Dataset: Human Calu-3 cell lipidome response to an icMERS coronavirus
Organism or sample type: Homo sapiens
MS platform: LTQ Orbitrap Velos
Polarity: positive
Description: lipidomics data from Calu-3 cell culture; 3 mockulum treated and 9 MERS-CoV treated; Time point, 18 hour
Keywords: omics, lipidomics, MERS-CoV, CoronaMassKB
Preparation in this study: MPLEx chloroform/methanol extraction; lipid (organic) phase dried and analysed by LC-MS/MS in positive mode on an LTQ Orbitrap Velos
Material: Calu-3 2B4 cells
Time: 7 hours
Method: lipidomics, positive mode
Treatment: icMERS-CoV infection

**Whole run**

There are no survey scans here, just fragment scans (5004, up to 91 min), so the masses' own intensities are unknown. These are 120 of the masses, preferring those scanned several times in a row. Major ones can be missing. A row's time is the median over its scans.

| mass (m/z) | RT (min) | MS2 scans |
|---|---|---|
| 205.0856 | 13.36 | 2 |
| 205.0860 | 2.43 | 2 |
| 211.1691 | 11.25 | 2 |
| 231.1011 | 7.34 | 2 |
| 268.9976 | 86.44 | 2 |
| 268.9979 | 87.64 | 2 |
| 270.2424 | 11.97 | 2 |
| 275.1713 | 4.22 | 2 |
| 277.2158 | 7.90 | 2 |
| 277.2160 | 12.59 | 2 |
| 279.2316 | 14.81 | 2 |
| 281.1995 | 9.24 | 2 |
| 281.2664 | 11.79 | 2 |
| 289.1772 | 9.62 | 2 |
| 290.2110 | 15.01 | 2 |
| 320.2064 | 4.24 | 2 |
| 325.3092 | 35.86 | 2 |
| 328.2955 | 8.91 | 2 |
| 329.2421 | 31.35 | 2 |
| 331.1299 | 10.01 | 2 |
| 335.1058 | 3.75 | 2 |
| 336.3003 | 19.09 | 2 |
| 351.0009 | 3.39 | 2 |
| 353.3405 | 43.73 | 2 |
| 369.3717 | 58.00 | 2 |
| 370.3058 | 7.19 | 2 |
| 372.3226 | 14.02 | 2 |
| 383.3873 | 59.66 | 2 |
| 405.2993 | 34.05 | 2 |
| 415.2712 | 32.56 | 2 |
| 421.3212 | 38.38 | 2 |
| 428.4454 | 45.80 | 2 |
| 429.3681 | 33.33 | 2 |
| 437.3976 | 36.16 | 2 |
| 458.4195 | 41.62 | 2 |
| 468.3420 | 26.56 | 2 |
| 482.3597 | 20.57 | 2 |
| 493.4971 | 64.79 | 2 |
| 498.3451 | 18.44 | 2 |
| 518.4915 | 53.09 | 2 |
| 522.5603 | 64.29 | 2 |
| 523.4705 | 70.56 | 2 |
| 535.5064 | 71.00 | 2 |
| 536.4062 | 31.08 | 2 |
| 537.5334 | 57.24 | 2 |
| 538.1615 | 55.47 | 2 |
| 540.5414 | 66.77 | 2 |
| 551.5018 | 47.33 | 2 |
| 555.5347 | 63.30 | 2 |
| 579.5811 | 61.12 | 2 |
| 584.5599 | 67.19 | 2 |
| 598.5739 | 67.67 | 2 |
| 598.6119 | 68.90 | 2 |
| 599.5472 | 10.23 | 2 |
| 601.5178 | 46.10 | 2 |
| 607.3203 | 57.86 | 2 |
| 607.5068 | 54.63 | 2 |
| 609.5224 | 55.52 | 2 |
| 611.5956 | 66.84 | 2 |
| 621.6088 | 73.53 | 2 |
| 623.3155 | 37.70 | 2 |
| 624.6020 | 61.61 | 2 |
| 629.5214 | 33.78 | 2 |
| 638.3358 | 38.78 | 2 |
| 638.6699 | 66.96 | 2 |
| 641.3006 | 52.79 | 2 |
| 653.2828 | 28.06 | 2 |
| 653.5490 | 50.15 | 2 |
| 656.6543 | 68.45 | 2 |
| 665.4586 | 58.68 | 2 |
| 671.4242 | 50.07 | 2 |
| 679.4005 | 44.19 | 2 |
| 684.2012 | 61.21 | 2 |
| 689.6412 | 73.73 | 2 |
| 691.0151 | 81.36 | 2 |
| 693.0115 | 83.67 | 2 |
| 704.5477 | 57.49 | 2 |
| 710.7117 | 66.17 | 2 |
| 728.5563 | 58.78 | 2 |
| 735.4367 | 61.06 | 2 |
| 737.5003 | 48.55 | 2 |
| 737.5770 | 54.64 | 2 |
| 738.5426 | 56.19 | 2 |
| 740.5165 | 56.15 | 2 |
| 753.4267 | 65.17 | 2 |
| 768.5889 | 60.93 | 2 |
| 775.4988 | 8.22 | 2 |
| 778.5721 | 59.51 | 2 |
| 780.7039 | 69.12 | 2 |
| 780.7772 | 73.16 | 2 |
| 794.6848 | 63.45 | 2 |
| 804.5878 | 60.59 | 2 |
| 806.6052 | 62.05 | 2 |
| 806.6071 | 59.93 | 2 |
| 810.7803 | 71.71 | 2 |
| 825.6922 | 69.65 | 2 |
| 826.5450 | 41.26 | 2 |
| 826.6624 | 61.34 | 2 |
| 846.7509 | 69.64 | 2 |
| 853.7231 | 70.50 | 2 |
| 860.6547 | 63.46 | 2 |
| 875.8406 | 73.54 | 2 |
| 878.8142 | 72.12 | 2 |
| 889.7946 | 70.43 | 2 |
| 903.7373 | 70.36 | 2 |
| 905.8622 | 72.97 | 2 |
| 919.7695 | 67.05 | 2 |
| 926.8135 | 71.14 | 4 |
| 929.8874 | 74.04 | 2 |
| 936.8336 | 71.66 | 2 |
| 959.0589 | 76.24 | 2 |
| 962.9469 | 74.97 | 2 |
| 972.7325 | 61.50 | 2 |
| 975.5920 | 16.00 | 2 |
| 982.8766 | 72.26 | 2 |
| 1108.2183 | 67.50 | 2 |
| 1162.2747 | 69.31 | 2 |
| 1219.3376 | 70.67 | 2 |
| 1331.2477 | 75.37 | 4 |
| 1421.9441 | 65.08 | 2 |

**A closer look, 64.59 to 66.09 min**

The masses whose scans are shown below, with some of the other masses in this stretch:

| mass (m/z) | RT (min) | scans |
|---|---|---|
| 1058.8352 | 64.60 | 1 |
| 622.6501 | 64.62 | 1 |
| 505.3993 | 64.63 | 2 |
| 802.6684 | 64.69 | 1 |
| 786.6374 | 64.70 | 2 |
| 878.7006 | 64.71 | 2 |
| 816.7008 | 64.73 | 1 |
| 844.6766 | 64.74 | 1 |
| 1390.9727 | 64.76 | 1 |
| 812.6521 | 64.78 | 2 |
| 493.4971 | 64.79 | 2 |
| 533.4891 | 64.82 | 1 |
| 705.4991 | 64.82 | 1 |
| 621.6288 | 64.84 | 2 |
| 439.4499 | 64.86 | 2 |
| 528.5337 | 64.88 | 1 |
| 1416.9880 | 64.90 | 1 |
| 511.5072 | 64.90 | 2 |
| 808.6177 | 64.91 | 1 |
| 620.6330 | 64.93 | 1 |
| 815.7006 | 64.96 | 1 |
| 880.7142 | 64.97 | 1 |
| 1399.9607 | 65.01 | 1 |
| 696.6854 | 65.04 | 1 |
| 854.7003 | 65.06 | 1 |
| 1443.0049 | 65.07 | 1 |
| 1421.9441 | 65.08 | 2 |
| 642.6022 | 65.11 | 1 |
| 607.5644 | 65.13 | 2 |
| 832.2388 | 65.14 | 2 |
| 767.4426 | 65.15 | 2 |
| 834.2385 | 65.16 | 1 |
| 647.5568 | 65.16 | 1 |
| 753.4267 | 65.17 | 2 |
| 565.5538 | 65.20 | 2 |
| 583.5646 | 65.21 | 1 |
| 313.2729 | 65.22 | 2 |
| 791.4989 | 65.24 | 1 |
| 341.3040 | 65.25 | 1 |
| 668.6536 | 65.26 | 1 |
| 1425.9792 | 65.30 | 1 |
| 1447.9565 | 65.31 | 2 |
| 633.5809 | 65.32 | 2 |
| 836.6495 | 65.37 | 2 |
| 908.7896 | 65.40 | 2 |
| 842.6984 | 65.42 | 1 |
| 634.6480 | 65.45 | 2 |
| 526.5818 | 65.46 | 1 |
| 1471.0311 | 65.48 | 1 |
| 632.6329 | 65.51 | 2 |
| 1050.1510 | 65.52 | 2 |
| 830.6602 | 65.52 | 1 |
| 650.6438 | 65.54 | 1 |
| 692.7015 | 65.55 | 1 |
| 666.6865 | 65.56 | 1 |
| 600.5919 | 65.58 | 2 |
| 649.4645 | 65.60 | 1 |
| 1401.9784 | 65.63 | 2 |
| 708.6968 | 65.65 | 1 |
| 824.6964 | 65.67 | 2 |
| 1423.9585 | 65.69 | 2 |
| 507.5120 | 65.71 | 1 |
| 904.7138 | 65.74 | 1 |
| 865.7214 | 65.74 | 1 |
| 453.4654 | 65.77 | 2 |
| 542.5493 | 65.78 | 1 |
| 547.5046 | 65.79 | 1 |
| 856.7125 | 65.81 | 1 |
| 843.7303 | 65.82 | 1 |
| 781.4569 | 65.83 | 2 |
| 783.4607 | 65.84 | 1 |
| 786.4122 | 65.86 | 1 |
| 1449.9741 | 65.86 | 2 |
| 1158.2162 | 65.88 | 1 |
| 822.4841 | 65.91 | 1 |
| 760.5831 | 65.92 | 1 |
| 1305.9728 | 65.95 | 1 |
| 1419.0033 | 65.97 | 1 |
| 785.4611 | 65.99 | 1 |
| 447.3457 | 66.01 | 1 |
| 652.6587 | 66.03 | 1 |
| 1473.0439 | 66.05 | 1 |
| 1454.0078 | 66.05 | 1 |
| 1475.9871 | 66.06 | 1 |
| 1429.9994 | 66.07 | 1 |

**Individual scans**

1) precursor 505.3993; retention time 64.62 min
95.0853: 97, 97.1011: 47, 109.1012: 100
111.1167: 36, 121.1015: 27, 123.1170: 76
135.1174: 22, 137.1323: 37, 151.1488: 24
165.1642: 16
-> Tentative composition C30H53N2O4+. A better scan would help confirm this.

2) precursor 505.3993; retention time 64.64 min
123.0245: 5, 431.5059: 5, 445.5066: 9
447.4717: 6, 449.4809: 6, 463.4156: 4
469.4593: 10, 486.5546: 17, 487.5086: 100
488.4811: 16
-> Tentative composition C30H53N2O4+. A better scan would help confirm this.

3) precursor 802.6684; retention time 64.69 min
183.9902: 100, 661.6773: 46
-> Tentative composition C46H93NO7P+. A better scan would help confirm this.

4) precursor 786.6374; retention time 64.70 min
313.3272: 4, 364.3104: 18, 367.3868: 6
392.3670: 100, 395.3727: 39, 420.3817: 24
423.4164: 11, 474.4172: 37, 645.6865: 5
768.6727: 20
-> Ion formula C45H89NO7P+; adduct and structure open. A better scan would help confirm this.

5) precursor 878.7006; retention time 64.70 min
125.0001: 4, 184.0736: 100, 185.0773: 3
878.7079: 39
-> C52H97NO7P+; most likely C52H96NO7P as [M+H]+. No structure assigned. A better scan would help confirm this.

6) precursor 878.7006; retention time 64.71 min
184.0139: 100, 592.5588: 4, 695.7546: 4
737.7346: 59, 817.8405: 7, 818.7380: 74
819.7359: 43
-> Tentative composition C52H97NO7P+. A better scan would help confirm this.

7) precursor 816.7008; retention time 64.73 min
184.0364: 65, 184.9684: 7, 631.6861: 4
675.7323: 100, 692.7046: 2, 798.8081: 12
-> Tentative composition C47H96N2O6P+. What was isolated is the M+1 isotope of that ion.

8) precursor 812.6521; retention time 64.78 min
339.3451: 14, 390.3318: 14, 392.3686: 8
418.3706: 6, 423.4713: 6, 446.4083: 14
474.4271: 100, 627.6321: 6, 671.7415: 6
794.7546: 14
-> Ion formula C47H91NO7P+; adduct and structure open. A better scan would help confirm this.

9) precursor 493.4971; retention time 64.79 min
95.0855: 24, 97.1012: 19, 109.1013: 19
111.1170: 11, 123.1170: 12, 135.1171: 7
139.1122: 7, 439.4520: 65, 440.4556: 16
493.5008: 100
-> Tentative composition C33H65O2+. A better scan would help confirm this.

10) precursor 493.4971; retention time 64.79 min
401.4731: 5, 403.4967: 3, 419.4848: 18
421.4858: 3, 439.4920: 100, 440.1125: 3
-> Tentative composition C33H65O2+. A better scan would help confirm this. Much of the strong signal is not assigned to this ion.

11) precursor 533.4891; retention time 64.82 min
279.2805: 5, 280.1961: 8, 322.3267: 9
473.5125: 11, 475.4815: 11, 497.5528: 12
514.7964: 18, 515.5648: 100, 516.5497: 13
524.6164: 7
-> Ion formula C33H66NaO3+; adduct and structure open. Another ion of the same compound would help confirm this.

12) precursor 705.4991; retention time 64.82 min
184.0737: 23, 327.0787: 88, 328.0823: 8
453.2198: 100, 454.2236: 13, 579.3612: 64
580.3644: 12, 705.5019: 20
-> Peaks explained: 579.3612 C36H52O4P+, 453.2198 C27H34O4P+, 327.0787 C18H16O4P+. Tentative composition C45H70O4P+.
Ranked candidates for C45H69O4P [M+H]+:
- tris(2-nonylphenyl) phosphate, CCCCCCCCCc1ccccc1OP(=O)(Oc1ccccc1CCCCCCCCC)Oc1ccccc1CCCCCCCCC (0.09)
- tris[2-(7-methyloctyl)phenyl] phosphate, CC(C)CCCCCCc1ccccc1OP(=O)(Oc1ccccc1CCCCCCC(C)C)Oc1ccccc1CCCCCCC(C)C (0.07)
- tris(4-nonylphenyl) phosphate, CCCCCCCCCc1ccc(OP(=O)(Oc2ccc(CCCCCCCCC)cc2)Oc2ccc(CCCCCCCCC)cc2)cc1 (0.07)
- CCCCCCC(C)(C)c1ccc(OP(=O)(Oc2ccc(C(C)(C)CCCCCC)cc2)Oc2ccc(C(C)(C)CCCCCC)cc2)cc1 (in silico) (0.04)
- something else (0.73)

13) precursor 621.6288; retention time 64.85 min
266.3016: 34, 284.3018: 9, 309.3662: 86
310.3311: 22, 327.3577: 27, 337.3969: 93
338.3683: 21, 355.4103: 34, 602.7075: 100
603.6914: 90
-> Ion formula C40H81N2O2+; adduct and structure open. A better scan would help confirm this. Much of the strong signal is not assigned to this ion.

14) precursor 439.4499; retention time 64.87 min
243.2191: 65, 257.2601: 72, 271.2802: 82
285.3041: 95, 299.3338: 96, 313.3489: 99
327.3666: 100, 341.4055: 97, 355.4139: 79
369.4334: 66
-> Ion formula C29H59O2+; adduct and structure open. A better scan would help confirm this. Much of the strong signal is not assigned to this ion.

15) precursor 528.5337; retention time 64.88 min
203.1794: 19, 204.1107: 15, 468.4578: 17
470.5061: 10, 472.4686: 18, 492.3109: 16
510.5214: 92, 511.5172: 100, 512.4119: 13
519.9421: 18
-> Tentative composition C33H70NO3+. A better scan would help confirm this.

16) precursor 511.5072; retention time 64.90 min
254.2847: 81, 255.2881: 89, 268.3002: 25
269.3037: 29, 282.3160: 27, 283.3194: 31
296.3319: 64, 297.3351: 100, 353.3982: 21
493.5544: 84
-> Ion formula C33H67O3+; adduct and structure open. A better scan would help confirm this.

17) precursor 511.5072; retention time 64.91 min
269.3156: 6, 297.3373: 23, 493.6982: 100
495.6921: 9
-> Ion formula C33H67O3+; adduct and structure open. A better scan would help confirm this.

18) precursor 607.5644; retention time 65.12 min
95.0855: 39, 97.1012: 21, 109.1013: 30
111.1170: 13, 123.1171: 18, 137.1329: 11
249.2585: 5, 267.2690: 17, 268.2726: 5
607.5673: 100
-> Assigned ions: 109.1013 C8H13+, 95.0855 C7H11+. Ion formula C39H75O4+; adduct and structure open.

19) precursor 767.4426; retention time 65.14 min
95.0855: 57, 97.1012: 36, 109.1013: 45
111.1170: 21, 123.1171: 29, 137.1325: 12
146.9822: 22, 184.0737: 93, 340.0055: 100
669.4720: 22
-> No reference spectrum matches. No confident formula. By mass alone: 123.1171 C9H15+, 111.1170 C8H15+, 109.1013 C8H13+, 97.1012 C7H13+, 95.0855 C7H11+.

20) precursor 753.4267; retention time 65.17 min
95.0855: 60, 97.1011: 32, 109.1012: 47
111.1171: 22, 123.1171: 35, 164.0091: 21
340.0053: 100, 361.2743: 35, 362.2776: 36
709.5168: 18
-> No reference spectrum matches. No confident formula. By mass alone: 123.1171 C9H15+, 111.1171 C8H15+, 109.1012 C8H13+, 97.1011 C7H13+, 95.0855 C7H11+.

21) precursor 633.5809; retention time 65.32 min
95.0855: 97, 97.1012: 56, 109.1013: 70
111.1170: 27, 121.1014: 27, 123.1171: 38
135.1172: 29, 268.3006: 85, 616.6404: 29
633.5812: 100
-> Assigned ions: 109.1013 C8H13+, 95.0855 C7H11+. Tentative composition C41H77O4+.

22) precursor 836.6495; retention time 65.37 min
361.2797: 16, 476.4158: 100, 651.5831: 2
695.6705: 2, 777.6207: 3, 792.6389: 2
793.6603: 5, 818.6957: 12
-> Ion formula C49H91NO7P+; adduct and structure open. Class: Glycerophospholipids. A better scan would help confirm this.

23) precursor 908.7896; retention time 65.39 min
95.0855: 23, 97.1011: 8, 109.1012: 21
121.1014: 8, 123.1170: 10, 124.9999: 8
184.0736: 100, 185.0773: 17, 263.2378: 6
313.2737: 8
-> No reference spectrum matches. No confident formula. By mass alone: 123.1170 C9H15+, 121.1014 C9H13+, 109.1012 C8H13+, 97.1011 C7H13+, 95.0855 C7H11+.

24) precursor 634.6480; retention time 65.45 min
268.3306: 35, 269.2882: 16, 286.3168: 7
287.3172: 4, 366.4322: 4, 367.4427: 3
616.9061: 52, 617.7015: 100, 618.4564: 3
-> Tentative composition C42H84NO2+. Much of the strong signal is not assigned to this ion.

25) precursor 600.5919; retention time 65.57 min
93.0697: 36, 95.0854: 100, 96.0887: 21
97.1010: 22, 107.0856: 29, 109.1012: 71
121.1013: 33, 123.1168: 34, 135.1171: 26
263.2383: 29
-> Tentative composition C37H78NO4+. A better scan would help confirm this.

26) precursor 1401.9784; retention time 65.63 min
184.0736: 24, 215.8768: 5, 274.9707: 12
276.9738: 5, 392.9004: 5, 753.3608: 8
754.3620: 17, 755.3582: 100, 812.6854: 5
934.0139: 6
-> Tentative composition C77H143O17P2+. Another ion of the same compound would help confirm this. Much of the strong signal is not assigned to this ion.

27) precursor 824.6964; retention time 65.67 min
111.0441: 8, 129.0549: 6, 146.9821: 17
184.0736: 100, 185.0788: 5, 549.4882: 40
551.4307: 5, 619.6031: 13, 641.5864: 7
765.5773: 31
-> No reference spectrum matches. No confident formula. By mass alone: 129.0549 C6H9O3+, 111.0441 C6H7O2+.

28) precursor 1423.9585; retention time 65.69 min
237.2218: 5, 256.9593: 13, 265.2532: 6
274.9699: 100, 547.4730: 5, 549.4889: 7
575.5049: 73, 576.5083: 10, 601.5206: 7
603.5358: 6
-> Fragments: 274.9699 C3H10NaO9P2+, 265.2532 C18H33O+, 256.9593 C3H8NaO8P2+, 237.2218 C16H29O+. Tentatively the lipid CL 68:4 (C77H142O17P2, [M+Na]+).

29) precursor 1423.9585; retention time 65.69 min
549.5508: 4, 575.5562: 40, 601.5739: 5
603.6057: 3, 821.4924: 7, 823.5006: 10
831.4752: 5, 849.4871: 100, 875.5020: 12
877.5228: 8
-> Tentative composition C77H142NaO17P2+. A better scan would help confirm this. Much of the strong signal is not assigned to this ion.

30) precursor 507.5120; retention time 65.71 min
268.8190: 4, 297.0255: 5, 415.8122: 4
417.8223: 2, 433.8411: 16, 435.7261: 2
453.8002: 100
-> Likely inorganic or metal-containing ion.

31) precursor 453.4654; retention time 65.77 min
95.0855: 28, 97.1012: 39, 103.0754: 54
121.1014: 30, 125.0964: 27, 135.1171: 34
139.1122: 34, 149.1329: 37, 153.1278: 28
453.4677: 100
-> Fragments: 149.1329 C11H17+, 139.1122 C9H15O+, 135.1171 C10H15+, 121.1014 C9H13+, 103.0754 C5H11O2+, 97.1012 C7H13+. [M+H]+ of C30H60O2; a weak lead is methyl nonacosanoate, CCCCCCCCCCCCCCCCCCCCCCCCCCCCC(=O)OC or something close to it. Class: Fatty Acyls.
Ranked candidates for C30H60O2 [M+H]+:
- methyl nonacosanoate, CCCCCCCCCCCCCCCCCCCCCCCCCCCCC(=O)OC (0.37)
- ethyl octacosanoate, CCCCCCCCCCCCCCCCCCCCCCCCCCCC(=O)OCC (0.06)
- Octyl docosanoate, CCCCCCCCCCCCCCCCCCCCCC(=O)OCCCCCCCC (0.04)
- something else (0.53)

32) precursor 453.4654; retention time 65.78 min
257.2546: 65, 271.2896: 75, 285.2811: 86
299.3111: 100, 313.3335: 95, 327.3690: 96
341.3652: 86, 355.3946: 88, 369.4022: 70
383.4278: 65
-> Tentative composition C30H61O2+. Much of the strong signal is not assigned to this ion.

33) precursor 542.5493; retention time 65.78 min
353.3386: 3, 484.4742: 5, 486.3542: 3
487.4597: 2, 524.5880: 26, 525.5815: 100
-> Tentative composition C34H72NO3+. A better scan would help confirm this. Much of the strong signal is not assigned to this ion.

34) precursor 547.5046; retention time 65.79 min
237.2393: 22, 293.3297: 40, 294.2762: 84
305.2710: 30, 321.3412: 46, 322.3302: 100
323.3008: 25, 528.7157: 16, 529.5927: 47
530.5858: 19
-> Tentative composition C34H68NaO3+. Another ion of the same compound would help confirm this.

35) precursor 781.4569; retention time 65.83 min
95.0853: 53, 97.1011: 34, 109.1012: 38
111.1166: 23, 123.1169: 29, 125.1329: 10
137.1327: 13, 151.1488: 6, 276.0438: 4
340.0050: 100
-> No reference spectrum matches. No confident formula. By mass alone: 123.1169 C9H15+, 111.1166 C8H15+, 109.1012 C8H13+, 97.1011 C7H13+, 95.0853 C7H11+.

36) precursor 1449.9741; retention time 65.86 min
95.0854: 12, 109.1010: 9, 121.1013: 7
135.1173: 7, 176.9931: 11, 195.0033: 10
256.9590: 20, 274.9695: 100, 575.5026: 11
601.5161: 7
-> Fragments: 274.9695 C3H10NaO9P2+, 256.9590 C3H8NaO8P2+. Tentative composition C79H144NaO17P2+.

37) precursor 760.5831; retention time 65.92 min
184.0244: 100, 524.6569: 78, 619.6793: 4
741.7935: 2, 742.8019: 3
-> Likely the lipid PC 34:1 (C42H82NO8P, [M+H]+).

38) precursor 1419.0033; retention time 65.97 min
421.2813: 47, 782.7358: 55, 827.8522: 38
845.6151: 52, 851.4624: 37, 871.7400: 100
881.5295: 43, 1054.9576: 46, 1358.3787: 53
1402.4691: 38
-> Tentative composition C77H146NO17P2+. Much of the strong signal is not assigned to this ion.

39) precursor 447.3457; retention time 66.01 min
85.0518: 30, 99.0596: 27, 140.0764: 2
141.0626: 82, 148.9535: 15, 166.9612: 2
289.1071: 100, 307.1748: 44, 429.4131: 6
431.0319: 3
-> Tentative composition C28H47O4+. A better scan would help confirm this. Much of the strong signal is not assigned to this ion.

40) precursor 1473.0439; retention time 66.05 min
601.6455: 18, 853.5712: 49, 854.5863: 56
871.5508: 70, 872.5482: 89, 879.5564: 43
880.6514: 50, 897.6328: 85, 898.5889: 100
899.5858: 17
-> Tentative composition C81H152NO17P2+. A better scan would help confirm this. Much of the strong signal is not assigned to this ion.

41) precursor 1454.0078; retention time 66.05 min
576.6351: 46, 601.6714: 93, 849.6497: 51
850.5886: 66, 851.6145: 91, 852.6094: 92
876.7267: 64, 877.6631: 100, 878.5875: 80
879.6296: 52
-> Tentative composition C81H147O17P2+. Another ion of the same compound would help confirm this. Much of the strong signal is not assigned to this ion.

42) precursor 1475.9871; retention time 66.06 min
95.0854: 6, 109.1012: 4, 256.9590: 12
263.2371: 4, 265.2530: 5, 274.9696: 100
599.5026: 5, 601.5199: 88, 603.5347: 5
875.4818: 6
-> Tentative composition C81H146NaO17P2+. Class: Glycerophospholipids.

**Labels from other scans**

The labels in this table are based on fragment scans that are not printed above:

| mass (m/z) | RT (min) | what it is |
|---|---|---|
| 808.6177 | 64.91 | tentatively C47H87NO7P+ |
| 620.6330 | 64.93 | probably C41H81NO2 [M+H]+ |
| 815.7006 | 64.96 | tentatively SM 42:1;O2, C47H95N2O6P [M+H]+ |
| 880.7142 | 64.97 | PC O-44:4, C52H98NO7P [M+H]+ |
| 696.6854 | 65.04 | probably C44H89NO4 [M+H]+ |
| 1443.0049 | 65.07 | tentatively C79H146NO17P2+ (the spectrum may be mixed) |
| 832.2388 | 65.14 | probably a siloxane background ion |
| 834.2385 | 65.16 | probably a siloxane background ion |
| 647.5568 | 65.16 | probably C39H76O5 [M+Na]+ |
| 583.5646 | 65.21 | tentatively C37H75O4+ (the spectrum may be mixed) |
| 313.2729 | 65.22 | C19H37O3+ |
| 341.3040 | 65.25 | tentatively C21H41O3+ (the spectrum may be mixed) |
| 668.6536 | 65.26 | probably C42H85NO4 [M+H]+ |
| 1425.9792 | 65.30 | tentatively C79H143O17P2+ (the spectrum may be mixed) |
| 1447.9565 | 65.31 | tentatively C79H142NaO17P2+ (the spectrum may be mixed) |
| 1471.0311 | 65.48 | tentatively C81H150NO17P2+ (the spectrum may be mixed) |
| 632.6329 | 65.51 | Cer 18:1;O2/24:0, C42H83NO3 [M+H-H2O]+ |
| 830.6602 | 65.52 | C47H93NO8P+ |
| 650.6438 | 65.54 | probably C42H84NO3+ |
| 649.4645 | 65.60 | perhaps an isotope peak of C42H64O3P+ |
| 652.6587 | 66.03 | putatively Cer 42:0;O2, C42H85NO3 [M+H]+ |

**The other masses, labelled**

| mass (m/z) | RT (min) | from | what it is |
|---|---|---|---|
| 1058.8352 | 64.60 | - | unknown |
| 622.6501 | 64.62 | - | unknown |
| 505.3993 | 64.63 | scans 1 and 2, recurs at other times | tentatively C30H53N2O4+ (perhaps background, or a peak's tail) |
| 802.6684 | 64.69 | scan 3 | tentatively C46H93NO7P+ |
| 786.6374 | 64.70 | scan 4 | probably C45H89NO7P+ |
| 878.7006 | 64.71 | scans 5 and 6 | probably C52H96NO7P [M+H]+ |
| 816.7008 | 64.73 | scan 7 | perhaps an isotope peak of C47H96N2O6P+ |
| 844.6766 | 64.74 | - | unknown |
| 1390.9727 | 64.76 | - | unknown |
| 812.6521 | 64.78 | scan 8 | probably C47H91NO7P+ |
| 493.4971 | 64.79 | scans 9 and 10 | tentatively C33H65O2+ |
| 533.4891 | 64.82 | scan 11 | probably C33H66NaO3+ |
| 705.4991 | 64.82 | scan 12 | tentatively C45H70O4P+ |
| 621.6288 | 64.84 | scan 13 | probably C40H81N2O2+ (the spectrum may be mixed) |
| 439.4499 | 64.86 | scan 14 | probably C29H59O2+ (the spectrum may be mixed) |
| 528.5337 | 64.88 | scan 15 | tentatively C33H70NO3+ |
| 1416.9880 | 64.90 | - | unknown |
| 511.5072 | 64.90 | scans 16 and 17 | probably C33H67O3+ |
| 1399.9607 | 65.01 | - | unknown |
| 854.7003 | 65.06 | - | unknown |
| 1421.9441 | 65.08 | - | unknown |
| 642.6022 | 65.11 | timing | probably [M+NH4]+ of the molecule that gives 647.5568 (C39H76O5) |
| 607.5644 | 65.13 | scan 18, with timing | probably [M+H-H2O]+ of the molecule that gives 647.5568 (C39H76O5) |
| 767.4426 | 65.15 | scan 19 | unknown |
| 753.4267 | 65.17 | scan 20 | unknown |
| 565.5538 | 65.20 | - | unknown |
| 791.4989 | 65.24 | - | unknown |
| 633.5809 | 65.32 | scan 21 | tentatively C41H77O4+ |
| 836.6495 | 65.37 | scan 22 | probably C49H91NO7P+ |
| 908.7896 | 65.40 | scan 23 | unknown |
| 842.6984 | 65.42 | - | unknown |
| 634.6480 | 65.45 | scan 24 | tentatively C42H84NO2+ (the spectrum may be mixed) |
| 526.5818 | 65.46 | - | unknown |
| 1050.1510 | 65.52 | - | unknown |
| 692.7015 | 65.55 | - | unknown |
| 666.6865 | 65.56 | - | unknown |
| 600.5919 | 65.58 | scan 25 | tentatively C37H78NO4+ |
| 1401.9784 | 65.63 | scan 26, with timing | probably [M+H]+ of the molecule that gives 1423.9585 (tentatively CL 68:4) |
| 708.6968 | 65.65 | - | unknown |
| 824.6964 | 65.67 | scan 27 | unknown |
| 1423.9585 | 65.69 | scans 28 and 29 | tentatively CL 68:4, C77H142O17P2 [M+Na]+ |
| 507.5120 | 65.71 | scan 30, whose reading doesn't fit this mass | unknown |
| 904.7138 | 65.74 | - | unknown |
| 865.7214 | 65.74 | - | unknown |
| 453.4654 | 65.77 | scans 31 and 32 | tentatively methyl nonacosanoate or an isomer, C30H60O2 [M+H]+ |
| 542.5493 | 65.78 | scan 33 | tentatively C34H72NO3+ (the spectrum may be mixed) |
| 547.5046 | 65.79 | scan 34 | tentatively C34H68NaO3+ |
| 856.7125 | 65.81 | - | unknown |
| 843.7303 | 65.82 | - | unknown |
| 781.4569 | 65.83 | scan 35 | unknown |
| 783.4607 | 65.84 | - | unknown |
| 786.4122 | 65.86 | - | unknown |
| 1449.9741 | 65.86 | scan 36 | tentatively C79H144NaO17P2+ |
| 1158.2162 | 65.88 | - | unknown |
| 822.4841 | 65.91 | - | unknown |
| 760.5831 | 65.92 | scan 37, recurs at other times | likely PC 34:1, C42H82NO8P [M+H]+ (perhaps background, or a peak's tail) |
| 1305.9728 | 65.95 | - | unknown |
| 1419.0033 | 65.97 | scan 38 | tentatively C77H146NO17P2+ (the spectrum may be mixed) |
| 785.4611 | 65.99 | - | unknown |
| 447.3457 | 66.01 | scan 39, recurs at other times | tentatively C28H47O4+ (the spectrum may be mixed) (perhaps background, or a peak's tail) |
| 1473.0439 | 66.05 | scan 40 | tentatively C81H152NO17P2+ (the spectrum may be mixed) |
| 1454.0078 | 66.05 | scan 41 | tentatively C81H147O17P2+ (the spectrum may be mixed) |
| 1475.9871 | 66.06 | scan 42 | tentatively C81H146NaO17P2+ |
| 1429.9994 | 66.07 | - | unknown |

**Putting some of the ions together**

- At 65.16 min, 3 masses probably come from one molecule, C39H76O5: 647.5568 [M+Na]+, 642.6022 [M+NH4]+ and 607.5644 [M+H-H2O]+.
- At 65.69 min, 2 masses probably come from one molecule, tentatively CL 68:4 (C77H142O17P2): 1423.9585 [M+Na]+ and 1401.9784 [M+H]+.